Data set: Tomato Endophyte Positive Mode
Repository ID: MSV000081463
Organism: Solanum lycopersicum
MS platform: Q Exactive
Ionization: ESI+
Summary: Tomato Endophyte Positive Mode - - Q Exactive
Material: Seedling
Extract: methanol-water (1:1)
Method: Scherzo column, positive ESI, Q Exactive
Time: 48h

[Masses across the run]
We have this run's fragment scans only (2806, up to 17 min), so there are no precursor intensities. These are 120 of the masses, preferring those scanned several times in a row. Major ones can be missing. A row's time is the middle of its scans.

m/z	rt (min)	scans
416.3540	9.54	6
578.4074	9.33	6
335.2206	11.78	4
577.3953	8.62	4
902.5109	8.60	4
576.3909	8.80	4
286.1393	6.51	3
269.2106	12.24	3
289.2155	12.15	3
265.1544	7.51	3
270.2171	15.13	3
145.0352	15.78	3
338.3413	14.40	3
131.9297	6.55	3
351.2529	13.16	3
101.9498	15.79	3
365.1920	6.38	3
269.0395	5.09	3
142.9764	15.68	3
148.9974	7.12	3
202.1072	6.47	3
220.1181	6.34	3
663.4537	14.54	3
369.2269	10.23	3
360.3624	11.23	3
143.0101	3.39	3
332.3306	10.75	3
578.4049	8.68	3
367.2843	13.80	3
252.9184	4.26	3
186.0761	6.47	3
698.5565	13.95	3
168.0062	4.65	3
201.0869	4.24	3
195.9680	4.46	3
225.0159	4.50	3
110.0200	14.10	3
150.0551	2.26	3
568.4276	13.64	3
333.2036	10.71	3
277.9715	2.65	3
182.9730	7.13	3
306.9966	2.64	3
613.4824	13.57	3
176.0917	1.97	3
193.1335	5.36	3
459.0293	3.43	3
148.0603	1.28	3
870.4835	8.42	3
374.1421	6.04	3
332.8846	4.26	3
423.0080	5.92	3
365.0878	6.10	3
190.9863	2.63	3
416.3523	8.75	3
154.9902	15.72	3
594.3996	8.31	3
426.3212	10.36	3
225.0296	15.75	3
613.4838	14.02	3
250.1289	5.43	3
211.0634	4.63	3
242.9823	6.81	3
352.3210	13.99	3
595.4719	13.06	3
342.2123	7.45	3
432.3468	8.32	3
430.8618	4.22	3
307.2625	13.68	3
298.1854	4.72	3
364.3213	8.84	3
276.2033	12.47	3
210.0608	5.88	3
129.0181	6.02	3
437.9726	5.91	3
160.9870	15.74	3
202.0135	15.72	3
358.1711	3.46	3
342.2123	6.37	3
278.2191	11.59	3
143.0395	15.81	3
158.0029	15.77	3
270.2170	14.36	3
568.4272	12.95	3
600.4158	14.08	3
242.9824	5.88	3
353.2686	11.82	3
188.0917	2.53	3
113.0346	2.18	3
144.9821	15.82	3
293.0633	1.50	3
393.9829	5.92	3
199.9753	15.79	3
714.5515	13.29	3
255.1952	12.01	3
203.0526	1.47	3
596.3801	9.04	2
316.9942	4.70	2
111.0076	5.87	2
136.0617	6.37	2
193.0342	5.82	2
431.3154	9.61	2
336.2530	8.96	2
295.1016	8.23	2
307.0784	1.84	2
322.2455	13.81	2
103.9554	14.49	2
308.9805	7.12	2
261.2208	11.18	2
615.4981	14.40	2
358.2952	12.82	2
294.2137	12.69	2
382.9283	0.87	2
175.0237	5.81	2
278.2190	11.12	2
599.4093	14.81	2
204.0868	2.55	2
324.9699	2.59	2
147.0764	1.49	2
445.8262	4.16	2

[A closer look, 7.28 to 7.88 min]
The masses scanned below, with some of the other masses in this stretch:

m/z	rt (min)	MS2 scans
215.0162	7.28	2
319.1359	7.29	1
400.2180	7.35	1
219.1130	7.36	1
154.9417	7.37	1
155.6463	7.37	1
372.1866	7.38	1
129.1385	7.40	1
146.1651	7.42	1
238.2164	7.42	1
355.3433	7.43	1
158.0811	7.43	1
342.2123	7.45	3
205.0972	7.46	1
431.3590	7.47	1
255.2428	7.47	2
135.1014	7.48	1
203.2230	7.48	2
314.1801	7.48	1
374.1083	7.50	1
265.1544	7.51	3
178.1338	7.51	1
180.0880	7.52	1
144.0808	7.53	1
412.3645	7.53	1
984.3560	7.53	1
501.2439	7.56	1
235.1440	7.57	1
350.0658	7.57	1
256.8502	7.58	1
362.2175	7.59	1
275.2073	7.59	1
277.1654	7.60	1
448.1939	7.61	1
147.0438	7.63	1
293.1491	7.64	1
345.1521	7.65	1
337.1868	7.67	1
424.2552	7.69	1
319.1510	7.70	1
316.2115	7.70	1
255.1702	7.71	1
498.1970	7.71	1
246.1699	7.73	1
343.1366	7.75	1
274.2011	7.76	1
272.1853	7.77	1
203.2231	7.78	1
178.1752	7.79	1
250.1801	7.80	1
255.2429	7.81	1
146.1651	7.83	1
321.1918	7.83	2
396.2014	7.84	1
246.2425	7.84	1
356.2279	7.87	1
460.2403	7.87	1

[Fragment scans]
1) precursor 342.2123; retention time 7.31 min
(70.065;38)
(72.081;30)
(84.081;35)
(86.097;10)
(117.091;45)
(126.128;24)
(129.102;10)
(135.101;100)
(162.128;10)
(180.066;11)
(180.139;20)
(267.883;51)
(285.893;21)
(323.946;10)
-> Low-mass fragments fit 135.101 C6H15O3+, 117.091 C6H13O2+, 84.081 C5H10N+, 72.081 C4H10N+, 70.065 C4H8N+. Possible markers: 84.081 (lysine or pipecolate immonium), 70.065 (proline immonium). Formula: undetermined. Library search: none.

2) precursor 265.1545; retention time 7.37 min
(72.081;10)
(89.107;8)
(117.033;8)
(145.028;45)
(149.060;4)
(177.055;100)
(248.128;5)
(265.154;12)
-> Fragment formulas: 177.055 C10H9O3+, 145.028 C9H5O2+, 72.081 C4H10N+. Feruloylputrescine, C14H20N2O3, [M+H]+, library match (level 2). SMILES COc1cc(C=CC(=O)NCCCCN)ccc1O. Compound class: Phenylpropanoids and polyketides / Cinnamic acids and derivatives.

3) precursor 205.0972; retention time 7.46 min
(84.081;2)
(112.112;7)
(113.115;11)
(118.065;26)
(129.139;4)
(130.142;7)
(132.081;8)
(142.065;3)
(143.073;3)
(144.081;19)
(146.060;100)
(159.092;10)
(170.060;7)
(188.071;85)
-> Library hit: Tryptophan; C11H12N2O2; [M+H]+; NC(Cc1c[nH]c2ccccc12)C(=O)O. Could also be O=C(O)CNCc1c[nH]c2ccccc12. Compound class: Organoheterocyclic compounds > Indoles and derivatives.

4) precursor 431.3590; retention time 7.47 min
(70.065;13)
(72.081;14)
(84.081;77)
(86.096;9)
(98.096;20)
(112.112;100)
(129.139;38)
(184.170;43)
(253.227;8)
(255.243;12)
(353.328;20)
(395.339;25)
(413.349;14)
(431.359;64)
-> Mass differences fit H2O to 413.349, 2 H2O to 395.339. Low-mass fragments fit 129.139 C7H17N2+, 112.112 C7H14N+, 98.096 C6H12N+, 84.081 C5H10N+, 72.081 C4H10N+. Possible markers: 84.081 (lysine or pipecolate immonium). Tentative formulas, best first: C22H47N4O4+, score 0.35. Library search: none.

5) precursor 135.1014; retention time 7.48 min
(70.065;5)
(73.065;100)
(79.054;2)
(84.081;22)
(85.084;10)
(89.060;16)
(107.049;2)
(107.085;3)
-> Mass differences fit C2H6O to 89.060. Low-mass fragments fit 89.060 C4H9O2+, 84.081 C5H10N+, 73.065 C4H9O+. Possible markers: 89.060 (polyethylene glycol unit), 84.081 (lysine or pipecolate immonium). Formula: undetermined. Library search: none.

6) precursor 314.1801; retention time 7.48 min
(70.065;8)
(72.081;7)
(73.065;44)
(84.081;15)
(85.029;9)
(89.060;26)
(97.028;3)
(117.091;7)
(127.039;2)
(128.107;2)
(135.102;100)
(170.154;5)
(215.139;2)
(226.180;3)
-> Peaks explained: 135.102 C6H15O3+, 89.060 C4H9O2+, 85.029 C4H5O2+, 73.065 C4H9O+. Likely formula C12H24O8 ([M+NH4]+, ion C12H28NO8+). Confidence 0.97. Class: Organooxygen compounds.
Candidates for C12H24O8 [M+NH4]+, with the chance of each: CCOCCOCCOC1OC(CO)C(O)C(O)C1O (in silico) 0.18; something else 0.82

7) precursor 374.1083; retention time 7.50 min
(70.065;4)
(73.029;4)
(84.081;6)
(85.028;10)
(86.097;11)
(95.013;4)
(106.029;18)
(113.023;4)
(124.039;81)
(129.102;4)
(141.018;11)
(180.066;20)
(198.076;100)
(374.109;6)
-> The ion is C15H20NO10+. Confidence 1.00. Class: Organooxygen compounds.

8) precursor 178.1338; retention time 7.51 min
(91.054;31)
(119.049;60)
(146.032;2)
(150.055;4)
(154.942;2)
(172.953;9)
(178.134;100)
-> Tentative composition C10H16N3+.

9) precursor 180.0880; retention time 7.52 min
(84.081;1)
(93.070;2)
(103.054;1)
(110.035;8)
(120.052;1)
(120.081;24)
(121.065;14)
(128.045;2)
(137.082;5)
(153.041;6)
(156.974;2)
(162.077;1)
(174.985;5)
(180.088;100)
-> Mass differences fit HNCO to 137.082. Tentative composition C7H10N5O+.

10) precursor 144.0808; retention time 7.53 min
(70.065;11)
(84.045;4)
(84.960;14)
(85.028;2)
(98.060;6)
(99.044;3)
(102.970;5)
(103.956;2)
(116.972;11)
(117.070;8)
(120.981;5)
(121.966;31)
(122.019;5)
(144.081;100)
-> Mass differences fit HCN to 117.070. Tentative composition C10H10N+.

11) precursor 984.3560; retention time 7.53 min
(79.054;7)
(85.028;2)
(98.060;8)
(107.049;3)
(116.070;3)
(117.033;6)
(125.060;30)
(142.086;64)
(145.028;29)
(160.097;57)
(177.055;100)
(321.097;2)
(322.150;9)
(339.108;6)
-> Fragments: 322.150 C13H24NO8+, 177.055 C10H9O3+, 160.097 C7H14NO3+, 145.028 C9H5O2+, 142.086 C7H12NO2+, 125.060 C7H9O2+. Tentative composition C41H62NO26+. Confidence 0.57.

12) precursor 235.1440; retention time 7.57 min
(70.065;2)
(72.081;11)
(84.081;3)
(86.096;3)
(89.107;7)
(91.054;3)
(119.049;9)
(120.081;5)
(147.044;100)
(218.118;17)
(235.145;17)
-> Mass differences fit NH3 to 218.118. Fragment formulas: 218.118 C13H16NO2+, 147.044 C9H7O2+. Likely Coumaroyl putrescin, NCCCCNC(=O)C=Cc1ccc(O)cc1 or a close isomer (C13H18N2O2, [M+H]+). Confidence 0.82. Class: Cinnamic acids and derivatives.
Candidates for C13H18N2O2 [M+H]+, with the chance of each: Coumaroyl putrescin, NCCCCNC(=O)C=Cc1ccc(O)cc1 0.45; something else 0.55

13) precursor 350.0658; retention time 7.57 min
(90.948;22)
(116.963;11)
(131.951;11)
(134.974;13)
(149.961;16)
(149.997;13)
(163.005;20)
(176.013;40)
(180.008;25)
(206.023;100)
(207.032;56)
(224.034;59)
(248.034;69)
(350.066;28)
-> Probably not a sample metabolite as such: iron adduct ion, FeC12H22O8+. Confidence 0.87.

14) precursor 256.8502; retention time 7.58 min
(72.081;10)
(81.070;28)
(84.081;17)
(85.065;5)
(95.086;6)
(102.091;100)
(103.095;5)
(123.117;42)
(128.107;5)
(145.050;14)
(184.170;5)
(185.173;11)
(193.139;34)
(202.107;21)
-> Formula: undetermined. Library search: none.

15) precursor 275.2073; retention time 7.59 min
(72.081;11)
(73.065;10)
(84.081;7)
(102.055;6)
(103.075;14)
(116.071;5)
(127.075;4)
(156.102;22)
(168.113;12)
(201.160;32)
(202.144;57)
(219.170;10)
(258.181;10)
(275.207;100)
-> Likely formula C12H26N4O3 ([M+H]+, ion C12H27N4O3+). Confidence 0.83. Class: Carboxylic acids and derivatives.

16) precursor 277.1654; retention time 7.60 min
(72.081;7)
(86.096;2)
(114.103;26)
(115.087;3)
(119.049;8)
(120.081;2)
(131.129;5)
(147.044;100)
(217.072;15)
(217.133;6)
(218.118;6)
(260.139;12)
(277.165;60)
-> Fragments: 147.044 C9H7O2+, 114.103 C5H12N3+. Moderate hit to Coumaroyl agmatine, C(=CC(=O)NCCCCN=C(N)N)c1ccc(O)cc1; C14H20N4O2 as [M+H]+. The formula is firmer than the structure. Class: Phenylpropanoids and polyketides > Cinnamic acids and derivatives.

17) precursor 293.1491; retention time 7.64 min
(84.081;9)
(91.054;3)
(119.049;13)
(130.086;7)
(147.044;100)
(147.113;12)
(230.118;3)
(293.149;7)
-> Likely formula C15H20N2O4 ([M+H]+, ion C15H21N2O4+). Confidence 1.00. Class: Cinnamic acids and derivatives.
Candidates for C15H20N2O4 [M+H]+, with the chance of each: NC(CCCCNC(=O)C=Cc1ccc(O)cc1)C(=O)O (in silico) 0.25; something else 0.75

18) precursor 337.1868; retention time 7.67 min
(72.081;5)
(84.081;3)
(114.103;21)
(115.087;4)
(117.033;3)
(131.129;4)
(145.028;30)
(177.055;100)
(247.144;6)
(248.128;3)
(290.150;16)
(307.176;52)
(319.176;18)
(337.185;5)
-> Assigned product ions: 307.176 C15H23N4O3+, 177.055 C10H9O3+, 145.028 C9H5O2+. Likely formula C16H24N4O4 ([M+H]+, ion C16H25N4O4+). Confidence 0.96. Class: Cinnamic acids and derivatives.

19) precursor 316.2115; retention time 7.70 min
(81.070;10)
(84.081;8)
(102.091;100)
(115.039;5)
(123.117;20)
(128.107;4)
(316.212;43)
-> Likely formula C16H29NO5 ([M+H]+, ion C16H30NO5+). Confidence 0.91. Class: Fatty Acyls.
Candidates for C16H29NO5 [M+H]+, with the chance of each: COC(=O)CCC(=O)OCCN1C(C)(C)CC(O)CC1(C)C 0.11; CC1(C)CC(OC(=O)CCCC(=O)O)CC(C)(C)N1CCO (in silico) 0.03; COC(=O)CCC(=O)OC1CC(C)(C)N(CCO)C(C)(C)C1 (in silico) 0.03; something else 0.83

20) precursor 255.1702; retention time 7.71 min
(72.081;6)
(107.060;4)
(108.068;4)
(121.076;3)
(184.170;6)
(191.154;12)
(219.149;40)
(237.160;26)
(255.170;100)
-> Likely formula C13H22N2O3 ([M+H]+, ion C13H23N2O3+). Confidence 0.71.
Candidates for C13H22N2O3 [M+H]+, with the chance of each: O=C(O)CCCCCCCCC(O)c1cnc[nH]1 (in silico) 0.11; something else 0.89

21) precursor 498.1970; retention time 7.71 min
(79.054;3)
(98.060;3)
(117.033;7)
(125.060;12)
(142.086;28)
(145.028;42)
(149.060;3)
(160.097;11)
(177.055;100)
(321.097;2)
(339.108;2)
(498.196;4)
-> Assigned product ions: 177.055 C10H9O3+, 145.028 C9H5O2+. The ion is C23H32NO11+. Confidence 0.95. Class: Cinnamic acids and derivatives.

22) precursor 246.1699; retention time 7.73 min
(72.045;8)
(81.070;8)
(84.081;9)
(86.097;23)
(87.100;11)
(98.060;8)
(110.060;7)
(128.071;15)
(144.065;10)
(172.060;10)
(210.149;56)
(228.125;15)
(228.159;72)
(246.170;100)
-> The ion is C12H24NO4+. Confidence 0.98.

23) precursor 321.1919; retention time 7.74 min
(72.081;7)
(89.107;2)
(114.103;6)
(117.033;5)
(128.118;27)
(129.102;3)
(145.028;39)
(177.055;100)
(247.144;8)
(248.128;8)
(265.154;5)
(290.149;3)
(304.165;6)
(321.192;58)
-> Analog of Feruloyl agmatine (COc1cc(C=CC(=O)NCCCCN=C(N)N)ccc1O); mass difference +14.0157, +CH2. Likely C16H24N4O3, observed as [M+H]+. The formula is firmer than the structure.

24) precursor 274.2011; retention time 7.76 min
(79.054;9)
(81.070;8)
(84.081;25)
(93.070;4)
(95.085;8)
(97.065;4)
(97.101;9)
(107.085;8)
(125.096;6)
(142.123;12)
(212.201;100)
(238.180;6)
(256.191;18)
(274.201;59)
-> Assigned product ions: 212.201 C13H26NO+, 84.081 C5H10N+. Likely formula C14H27NO4 ([M+H]+, ion C14H28NO4+). Confidence 0.84.
Candidates for C14H27NO4 [M+H]+, with the chance of each: CC1NC(CCCCCC(O)CC(=O)O)CCC1O (in silico) 0.15; something else 0.85

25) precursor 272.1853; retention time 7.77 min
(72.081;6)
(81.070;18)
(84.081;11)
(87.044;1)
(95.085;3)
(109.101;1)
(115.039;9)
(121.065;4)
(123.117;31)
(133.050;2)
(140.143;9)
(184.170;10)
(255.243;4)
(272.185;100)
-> Assigned ions: 184.170 C11H22NO+, 140.143 C9H18N+, 123.117 C9H15+, 115.039 C5H7O3+, 84.081 C5H10N+, 81.070 C6H9+. Likely formula C14H25NO4 ([M+H]+, ion C14H26NO4+). Confidence 0.95.
Candidates for C14H25NO4 [M+H]+, with the chance of each: CC1(C)CC(OC(=O)CCCC(=O)O)CC(C)(C)N1 0.44; COC(=O)CCC(=O)OC1CC(C)(C)NC(C)(C)C1 0.19; CC(CC(=O)OC1CC(C)(C)NC(C)(C)C1)C(=O)O 0.05; something else 0.32

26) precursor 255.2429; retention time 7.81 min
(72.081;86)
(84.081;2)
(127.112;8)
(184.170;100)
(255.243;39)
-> The ion is C15H31N2O+. Confidence 0.99.
Candidates for C15H30N2O [M+H]+, with the chance of each: CCCCCCCC(=O)NCCCN1CCCC1 (in silico) 0.15; something else 0.85

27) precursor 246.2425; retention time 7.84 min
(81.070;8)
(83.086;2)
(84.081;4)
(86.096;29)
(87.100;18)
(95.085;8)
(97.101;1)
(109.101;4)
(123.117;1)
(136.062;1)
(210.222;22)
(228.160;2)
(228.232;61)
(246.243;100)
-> Likely formula C14H31NO2 ([M+H]+, ion C14H32NO2+). Confidence 0.82.

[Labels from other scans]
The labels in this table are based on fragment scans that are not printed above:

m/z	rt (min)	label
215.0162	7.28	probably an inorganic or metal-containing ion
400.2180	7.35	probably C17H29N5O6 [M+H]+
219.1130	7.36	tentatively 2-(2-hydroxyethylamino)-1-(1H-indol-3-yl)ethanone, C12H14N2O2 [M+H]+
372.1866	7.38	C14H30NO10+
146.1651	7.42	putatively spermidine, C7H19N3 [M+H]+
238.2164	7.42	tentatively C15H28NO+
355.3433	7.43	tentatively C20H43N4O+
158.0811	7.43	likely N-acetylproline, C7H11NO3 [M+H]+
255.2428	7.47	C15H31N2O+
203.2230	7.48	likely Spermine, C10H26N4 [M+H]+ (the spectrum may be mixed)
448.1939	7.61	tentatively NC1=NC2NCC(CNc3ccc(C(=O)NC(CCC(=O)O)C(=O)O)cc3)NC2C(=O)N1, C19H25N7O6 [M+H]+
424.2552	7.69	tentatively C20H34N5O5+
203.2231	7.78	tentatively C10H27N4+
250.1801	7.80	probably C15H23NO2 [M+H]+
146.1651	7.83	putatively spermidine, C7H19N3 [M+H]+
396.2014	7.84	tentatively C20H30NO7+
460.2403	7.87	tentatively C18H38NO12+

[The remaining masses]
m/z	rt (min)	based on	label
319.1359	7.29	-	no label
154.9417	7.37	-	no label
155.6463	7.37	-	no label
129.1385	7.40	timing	probably [M+H-NH3]+ of the molecule that gives 146.1651 (putatively spermidine)
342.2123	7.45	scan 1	no label
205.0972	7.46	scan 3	putatively Tryptophan or an isomer, C11H12N2O2 [M+H]+
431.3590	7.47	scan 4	no label
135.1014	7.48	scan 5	no label
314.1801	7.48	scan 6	probably C12H24O8 [M+NH4]+
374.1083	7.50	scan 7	C15H20NO10+
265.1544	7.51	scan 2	putatively Feruloylputrescine, C14H20N2O3 [M+H]+
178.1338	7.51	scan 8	tentatively C10H16N3+
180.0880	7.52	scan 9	tentatively C7H10N5O+
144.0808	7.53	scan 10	tentatively C10H10N+
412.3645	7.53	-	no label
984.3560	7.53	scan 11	tentatively C41H62NO26+
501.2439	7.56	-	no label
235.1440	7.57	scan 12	likely Coumaroyl putrescin or an isomer, C13H18N2O2 [M+H]+
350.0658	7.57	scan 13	probably an iron adduct ion
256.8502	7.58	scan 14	no label
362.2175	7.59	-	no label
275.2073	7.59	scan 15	probably C12H26N4O3 [M+H]+
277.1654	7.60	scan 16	tentatively Coumaroyl agmatine or an isomer, C14H20N4O2 [M+H]+
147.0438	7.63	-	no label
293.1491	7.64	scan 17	probably C15H20N2O4 [M+H]+
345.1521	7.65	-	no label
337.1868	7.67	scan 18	probably C16H24N4O4 [M+H]+
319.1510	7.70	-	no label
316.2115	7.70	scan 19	probably C16H29NO5 [M+H]+
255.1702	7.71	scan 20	probably C13H22N2O3 [M+H]+
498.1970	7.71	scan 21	C23H32NO11+
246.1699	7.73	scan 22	C12H24NO4+
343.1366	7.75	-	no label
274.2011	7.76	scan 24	probably C14H27NO4 [M+H]+
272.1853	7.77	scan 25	probably C14H25NO4 [M+H]+
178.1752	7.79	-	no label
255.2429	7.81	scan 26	C15H31N2O+
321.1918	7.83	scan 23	probably C16H24N4O3 [M+H]+
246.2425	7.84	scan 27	probably C14H31NO2 [M+H]+
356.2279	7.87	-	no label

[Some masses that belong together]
- At 7.42 min, 2 masses probably come from one molecule, putatively spermidine (C7H19N3): 146.1651 [M+H]+ and 129.1385 [M+H-NH3]+.